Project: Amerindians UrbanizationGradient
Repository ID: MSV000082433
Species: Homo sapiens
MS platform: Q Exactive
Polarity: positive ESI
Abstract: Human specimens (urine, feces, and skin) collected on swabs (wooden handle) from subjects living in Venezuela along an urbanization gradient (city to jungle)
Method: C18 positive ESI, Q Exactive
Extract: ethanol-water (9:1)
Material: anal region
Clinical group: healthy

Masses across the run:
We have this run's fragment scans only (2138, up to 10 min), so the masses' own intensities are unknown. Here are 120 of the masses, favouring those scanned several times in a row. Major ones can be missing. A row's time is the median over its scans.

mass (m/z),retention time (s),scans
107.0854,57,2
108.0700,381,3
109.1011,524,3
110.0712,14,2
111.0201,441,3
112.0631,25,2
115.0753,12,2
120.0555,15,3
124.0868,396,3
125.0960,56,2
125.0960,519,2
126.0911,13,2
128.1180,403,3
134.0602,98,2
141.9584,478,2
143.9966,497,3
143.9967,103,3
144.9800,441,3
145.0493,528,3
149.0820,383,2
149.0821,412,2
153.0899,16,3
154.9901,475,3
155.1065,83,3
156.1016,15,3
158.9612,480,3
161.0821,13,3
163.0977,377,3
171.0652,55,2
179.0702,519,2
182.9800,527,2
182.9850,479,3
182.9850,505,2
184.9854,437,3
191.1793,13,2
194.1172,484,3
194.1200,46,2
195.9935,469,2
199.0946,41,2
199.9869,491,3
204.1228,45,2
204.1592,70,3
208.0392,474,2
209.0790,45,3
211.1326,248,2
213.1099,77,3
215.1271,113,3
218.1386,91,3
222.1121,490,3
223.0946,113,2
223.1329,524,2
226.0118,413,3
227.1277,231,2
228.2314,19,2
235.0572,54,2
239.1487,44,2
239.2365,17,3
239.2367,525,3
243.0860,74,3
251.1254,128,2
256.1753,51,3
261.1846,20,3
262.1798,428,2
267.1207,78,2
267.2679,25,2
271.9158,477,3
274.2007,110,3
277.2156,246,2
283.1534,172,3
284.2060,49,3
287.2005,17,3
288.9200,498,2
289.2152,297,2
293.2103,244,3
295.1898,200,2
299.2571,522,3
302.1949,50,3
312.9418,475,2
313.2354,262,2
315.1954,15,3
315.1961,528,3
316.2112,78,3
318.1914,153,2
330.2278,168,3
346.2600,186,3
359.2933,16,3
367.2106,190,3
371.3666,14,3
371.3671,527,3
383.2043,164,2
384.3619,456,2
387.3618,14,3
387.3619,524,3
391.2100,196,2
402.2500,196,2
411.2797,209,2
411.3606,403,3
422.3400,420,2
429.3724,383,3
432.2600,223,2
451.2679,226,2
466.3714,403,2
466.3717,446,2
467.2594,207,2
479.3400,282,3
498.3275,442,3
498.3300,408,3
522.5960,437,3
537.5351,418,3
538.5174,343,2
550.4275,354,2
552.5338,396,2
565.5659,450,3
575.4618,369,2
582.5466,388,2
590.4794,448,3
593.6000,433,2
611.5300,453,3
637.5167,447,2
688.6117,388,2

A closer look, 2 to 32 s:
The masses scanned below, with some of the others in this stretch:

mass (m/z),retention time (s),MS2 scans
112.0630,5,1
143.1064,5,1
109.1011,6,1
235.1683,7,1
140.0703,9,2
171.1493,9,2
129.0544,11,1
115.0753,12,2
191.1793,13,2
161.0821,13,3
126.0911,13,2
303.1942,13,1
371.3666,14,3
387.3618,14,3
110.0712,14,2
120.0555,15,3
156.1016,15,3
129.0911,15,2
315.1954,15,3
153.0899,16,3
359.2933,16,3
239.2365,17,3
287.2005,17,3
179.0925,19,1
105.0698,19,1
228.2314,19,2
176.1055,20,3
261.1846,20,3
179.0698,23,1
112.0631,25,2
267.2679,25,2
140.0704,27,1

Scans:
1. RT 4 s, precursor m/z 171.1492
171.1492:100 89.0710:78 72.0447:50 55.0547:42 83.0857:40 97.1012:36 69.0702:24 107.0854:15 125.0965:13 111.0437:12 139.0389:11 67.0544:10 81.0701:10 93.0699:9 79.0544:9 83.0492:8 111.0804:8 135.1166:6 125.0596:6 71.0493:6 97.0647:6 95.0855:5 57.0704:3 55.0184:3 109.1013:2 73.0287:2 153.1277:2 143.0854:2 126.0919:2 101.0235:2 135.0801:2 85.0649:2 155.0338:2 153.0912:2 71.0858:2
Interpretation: [M+H]+ of C9H18N2O, probably 3-Cyclohexyl-1,1-dimethylurea, CN(C)C(=O)NC1CCCCC1.
Peak formulas, by exact mass:
55.0547 = C4H7+
67.0544 = C5H7+
69.0702 = C5H9+
71.0493 = C4H7O+
72.0447 = C3H6NO+
79.0544 = C6H7+
81.0701 = C6H9+
83.0492 = C5H7O+
83.0857 = C6H11+ (*C1CCCCC1)
89.0710 = C3H9N2O+
93.0699 = C7H9+
95.0855 = C7H11+
97.0647 = C6H9O+
97.1012 = C7H13+
107.0854 = C8H11+
111.0804 = C7H11O+
171.1492 = precursor
Chance of each structure for C9H18N2O [M+H]+:
3-Cyclohexyl-1,1-dimethylurea, CN(C)C(=O)NC1CCCCC1: 0.76
N,N,4,4,6-pentamethyl-5,6-dihydro-1,3-oxazin-2-amine, CC1CC(C)(C)N=C(N(C)C)O1: 0.05
other: 0.19

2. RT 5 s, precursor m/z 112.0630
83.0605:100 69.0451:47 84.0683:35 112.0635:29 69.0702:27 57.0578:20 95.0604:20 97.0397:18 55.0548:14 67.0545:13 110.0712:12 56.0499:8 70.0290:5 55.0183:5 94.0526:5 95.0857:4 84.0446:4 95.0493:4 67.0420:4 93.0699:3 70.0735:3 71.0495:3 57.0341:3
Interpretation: Mass differences fit CO to 84.0683. Fragments with one fitting formula: 97.0397 C4H5N2O+, 95.0604 C5H7N2+, 83.0605 C4H7N2+, 69.0451 C3H5N2+, 67.0545 C5H7+, 56.0499 C3H6N+, 55.0548 C4H7+.

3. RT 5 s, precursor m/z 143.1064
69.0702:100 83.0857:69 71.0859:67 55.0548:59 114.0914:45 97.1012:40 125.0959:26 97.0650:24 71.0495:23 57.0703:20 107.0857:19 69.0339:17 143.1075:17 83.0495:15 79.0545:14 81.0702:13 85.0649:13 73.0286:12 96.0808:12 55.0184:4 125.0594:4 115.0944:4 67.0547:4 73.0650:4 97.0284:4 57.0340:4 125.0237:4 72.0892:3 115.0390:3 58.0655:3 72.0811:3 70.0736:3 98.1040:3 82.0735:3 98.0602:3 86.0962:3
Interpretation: C8H15O2+; most likely C8H14O2 as [M+H]+. No structure assigned.
Peak formulas, by exact mass:
55.0184 = C3H3O+
55.0548 = C4H7+
57.0703 = C4H9+
69.0339 = C4H5O+
69.0702 = C5H9+
71.0495 = C4H7O+
71.0859 = C5H11+
73.0286 = C3H5O2+
79.0545 = C6H7+
81.0702 = C6H9+
83.0495 = C5H7O+
83.0857 = C6H11+
85.0649 = C5H9O+
97.0650 = C6H9O+
97.1012 = C7H13+
107.0857 = C8H11+
143.1075 = precursor
Chance of each structure for C8H14O2 [M+H]+:
CCCC1CCCC(=O)O1: 0.10
other: 0.90

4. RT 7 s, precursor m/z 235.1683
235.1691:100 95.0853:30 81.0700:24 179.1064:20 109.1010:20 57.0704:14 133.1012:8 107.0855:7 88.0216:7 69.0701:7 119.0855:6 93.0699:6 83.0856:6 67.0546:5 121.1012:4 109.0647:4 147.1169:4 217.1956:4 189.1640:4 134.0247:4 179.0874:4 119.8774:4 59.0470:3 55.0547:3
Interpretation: C15H23O2+; most likely C15H22O2 as [M+H]+. No structure assigned.
Peak formulas, by exact mass:
55.0547 = C4H7+
57.0704 = C4H9+
67.0546 = C5H7+
69.0701 = C5H9+
81.0700 = C6H9+
83.0856 = C6H11+
93.0699 = C7H9+
95.0853 = C7H11+
107.0855 = C8H11+
109.0647 = C7H9O+
109.1010 = C8H13+
119.0855 = C9H11+
147.1169 = C11H15+
179.1064 = C11H15O2+
189.1640 = C14H21+
235.1691 = precursor

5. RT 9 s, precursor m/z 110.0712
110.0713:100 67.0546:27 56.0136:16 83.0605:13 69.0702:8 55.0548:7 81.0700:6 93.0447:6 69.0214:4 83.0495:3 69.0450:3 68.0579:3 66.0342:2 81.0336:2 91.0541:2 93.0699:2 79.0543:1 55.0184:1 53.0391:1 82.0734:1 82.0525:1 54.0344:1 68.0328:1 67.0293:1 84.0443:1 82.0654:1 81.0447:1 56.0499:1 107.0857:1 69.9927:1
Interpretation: C5H8N3+; most likely C5H7N3 as [M+H]+. No structure assigned.

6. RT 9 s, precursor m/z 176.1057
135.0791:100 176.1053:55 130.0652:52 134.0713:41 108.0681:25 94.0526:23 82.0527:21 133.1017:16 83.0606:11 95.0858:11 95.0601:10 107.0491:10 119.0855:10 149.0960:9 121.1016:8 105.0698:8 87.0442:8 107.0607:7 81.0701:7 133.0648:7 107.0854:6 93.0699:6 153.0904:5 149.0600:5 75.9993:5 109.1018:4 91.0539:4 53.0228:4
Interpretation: Mass differences fit C2H6O to 130.0652. Fragments with one fitting formula: 130.0652 C9H8N+, 119.0855 C9H11+, 107.0854 C8H11+, 105.0698 C8H9+, 95.0858 C7H11+, 93.0699 C7H9+, 81.0701 C6H9+. Possible markers: 130.0652 (indole methylene).

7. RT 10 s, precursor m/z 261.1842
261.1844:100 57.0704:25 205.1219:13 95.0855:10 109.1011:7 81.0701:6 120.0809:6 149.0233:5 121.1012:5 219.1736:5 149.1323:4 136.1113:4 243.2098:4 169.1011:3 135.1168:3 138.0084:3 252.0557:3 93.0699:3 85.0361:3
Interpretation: Mass differences fit C2H2O to 219.1736, C4H8 to 205.1219. Fragments with one fitting formula: 149.1323 C11H17+, 135.1168 C10H15+, 109.1011 C8H13+, 95.0855 C7H11+, 93.0699 C7H9+, 81.0701 C6H9+, 57.0704 C4H9+. Formula candidates: C17H25O2+, score 0.47.

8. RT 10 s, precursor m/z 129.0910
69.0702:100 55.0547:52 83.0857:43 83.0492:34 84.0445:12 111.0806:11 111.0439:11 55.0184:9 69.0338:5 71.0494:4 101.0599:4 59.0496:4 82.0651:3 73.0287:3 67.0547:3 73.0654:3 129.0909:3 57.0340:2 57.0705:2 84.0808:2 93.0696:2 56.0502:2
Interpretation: C7H13O2+; most likely C7H12O2 as [M+H]+. No structure assigned.
Peak formulas, by exact mass:
55.0184 = C3H3O+
55.0547 = C4H7+
69.0338 = C4H5O+
69.0702 = C5H9+
71.0494 = C4H7O+
83.0492 = C5H7O+
83.0857 = C6H11+
111.0806 = C7H11O+
129.0909 = precursor

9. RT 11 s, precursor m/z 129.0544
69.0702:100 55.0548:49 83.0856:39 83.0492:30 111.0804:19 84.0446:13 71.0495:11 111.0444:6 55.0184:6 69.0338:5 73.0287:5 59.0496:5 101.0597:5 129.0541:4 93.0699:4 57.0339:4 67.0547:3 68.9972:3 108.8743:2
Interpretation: C6H9O3+; most likely C6H8O3 as [M+H]+. No structure assigned.
Peak formulas, by exact mass:
55.0184 = C3H3O+
55.0548 = C4H7+
59.0496 = C3H7O+
69.0338 = C4H5O+
71.0495 = C4H7O+
73.0287 = C3H5O2+
83.0492 = C5H7O+
101.0597 = C5H9O2+
111.0444 = C6H7O2+
129.0541 = precursor

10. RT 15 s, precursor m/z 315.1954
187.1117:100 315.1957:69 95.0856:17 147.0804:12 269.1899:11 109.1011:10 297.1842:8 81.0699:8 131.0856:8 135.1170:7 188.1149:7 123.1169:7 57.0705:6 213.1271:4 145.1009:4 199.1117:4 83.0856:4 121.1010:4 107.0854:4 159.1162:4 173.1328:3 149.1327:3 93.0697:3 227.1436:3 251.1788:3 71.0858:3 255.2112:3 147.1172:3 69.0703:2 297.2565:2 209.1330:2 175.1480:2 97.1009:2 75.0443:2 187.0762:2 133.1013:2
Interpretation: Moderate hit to 1,4a-dimethyl-9-oxo-7-propan-2-yl-3,4,10,10a-tetrahydro-2H-phenanthrene-1-carboxylic acid, CC(C)c1ccc2c(c1)C(=O)CC1C(C)(C(=O)O)CCCC21C; C20H26O3 as [M+H]+. The formula is firmer than the structure.
Peak formulas, by exact mass:
131.0856 = C10H11+
147.0804 = C10H11O+
173.1328 = C13H17+
187.1117 = C13H15O+
199.1117 = C14H15O+
209.1330 = C16H17+
213.1271 = C15H17O+
227.1436 = C16H19O+
251.1788 = C19H23+
269.1899 = C19H25O+
315.1957 = precursor

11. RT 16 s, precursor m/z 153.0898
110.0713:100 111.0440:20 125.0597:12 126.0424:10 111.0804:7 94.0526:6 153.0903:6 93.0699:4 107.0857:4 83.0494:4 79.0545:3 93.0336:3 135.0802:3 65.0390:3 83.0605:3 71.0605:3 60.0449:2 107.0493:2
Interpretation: C9H13O2+; most likely C9H12O2 as [M+H]+. No structure assigned.

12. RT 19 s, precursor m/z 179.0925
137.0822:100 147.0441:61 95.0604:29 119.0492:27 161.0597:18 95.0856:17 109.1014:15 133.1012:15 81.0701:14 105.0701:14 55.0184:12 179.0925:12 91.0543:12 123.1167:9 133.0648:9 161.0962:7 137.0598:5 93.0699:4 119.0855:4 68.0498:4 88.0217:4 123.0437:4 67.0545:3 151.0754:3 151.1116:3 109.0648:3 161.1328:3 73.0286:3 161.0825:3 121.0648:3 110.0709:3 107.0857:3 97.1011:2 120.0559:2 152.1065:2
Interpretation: C8H11N4O+; most likely C8H10N4O as [M+H]+. No structure assigned. This scan alone may not settle the call.
Peak formulas, by exact mass:
55.0184 = C3H3O+
81.0701 = C6H9+
95.0604 = C5H7N2+
137.0822 = C6H9N4+
179.0925 = precursor

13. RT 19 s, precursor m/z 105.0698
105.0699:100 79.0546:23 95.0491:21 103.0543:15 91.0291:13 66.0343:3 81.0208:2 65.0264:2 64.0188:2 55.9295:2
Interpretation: Best ion formula, uncertain: C8H9+. Another ion of the same compound would help confirm this.

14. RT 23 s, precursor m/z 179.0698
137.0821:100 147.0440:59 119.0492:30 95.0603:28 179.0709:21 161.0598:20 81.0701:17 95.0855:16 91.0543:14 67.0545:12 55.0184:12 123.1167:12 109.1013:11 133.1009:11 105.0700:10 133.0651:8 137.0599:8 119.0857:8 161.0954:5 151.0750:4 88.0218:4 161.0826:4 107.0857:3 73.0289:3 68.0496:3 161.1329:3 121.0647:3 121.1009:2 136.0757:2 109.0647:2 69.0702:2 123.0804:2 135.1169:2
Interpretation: Composition C10H11O3+; not identified further.
Peak formulas, by exact mass:
55.0184 = C3H3O+
67.0545 = C5H7+
81.0701 = C6H9+
91.0543 = C7H7+
95.0855 = C7H11+
105.0700 = C8H9+
119.0492 = C8H7O+
133.0651 = C9H9O+
137.0599 = C8H9O2+
147.0440 = C9H7O2+
151.0750 = C9H11O2+
161.0598 = C10H9O2+
179.0709 = precursor

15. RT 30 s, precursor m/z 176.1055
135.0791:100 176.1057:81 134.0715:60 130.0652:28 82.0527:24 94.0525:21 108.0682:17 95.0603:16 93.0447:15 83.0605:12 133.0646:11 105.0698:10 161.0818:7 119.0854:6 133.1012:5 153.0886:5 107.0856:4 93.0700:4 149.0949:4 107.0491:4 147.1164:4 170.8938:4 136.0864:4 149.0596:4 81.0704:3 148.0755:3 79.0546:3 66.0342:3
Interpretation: Best ion formula, uncertain: C11H14NO+. The call may need more than this one scan.

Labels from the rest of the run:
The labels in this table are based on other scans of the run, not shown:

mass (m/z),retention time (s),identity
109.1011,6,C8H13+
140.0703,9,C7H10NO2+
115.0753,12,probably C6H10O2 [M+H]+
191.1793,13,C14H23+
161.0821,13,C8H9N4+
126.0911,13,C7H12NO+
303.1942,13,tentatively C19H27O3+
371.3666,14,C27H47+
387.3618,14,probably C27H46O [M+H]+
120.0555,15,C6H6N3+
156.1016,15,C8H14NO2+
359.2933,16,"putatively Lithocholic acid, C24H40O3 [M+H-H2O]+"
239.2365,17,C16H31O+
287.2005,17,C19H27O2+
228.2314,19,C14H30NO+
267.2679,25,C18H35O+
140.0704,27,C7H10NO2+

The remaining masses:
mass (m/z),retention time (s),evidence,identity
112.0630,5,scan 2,not assigned
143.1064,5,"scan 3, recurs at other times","probably C8H14O2 [M+H]+ (perhaps background, or a peak's tail)"
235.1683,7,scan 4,probably C15H22O2 [M+H]+
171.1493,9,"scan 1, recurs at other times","likely 3-Cyclohexyl-1,1-dimethylurea, C9H18N2O [M+H]+ (perhaps background, or a peak's tail)"
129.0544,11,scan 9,probably C6H8O3 [M+H]+
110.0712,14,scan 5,probably C5H7N3 [M+H]+
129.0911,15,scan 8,probably C7H12O2 [M+H]+
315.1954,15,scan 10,"tentatively 1,4a-dimethyl-9-oxo-7-propan-2-yl-3,4,10,10a-tetrahydro-2H-phenanthrene-1-carboxylic acid or an isomer, C20H26O3 [M+H]+"
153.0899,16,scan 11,probably C9H12O2 [M+H]+
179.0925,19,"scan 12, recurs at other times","probably C8H10N4O [M+H]+ (perhaps background, or a peak's tail)"
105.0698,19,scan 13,tentatively C8H9+
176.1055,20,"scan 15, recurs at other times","tentatively C11H14NO+ (perhaps background, or a peak's tail)"
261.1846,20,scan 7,not assigned
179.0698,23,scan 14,C10H11O3+
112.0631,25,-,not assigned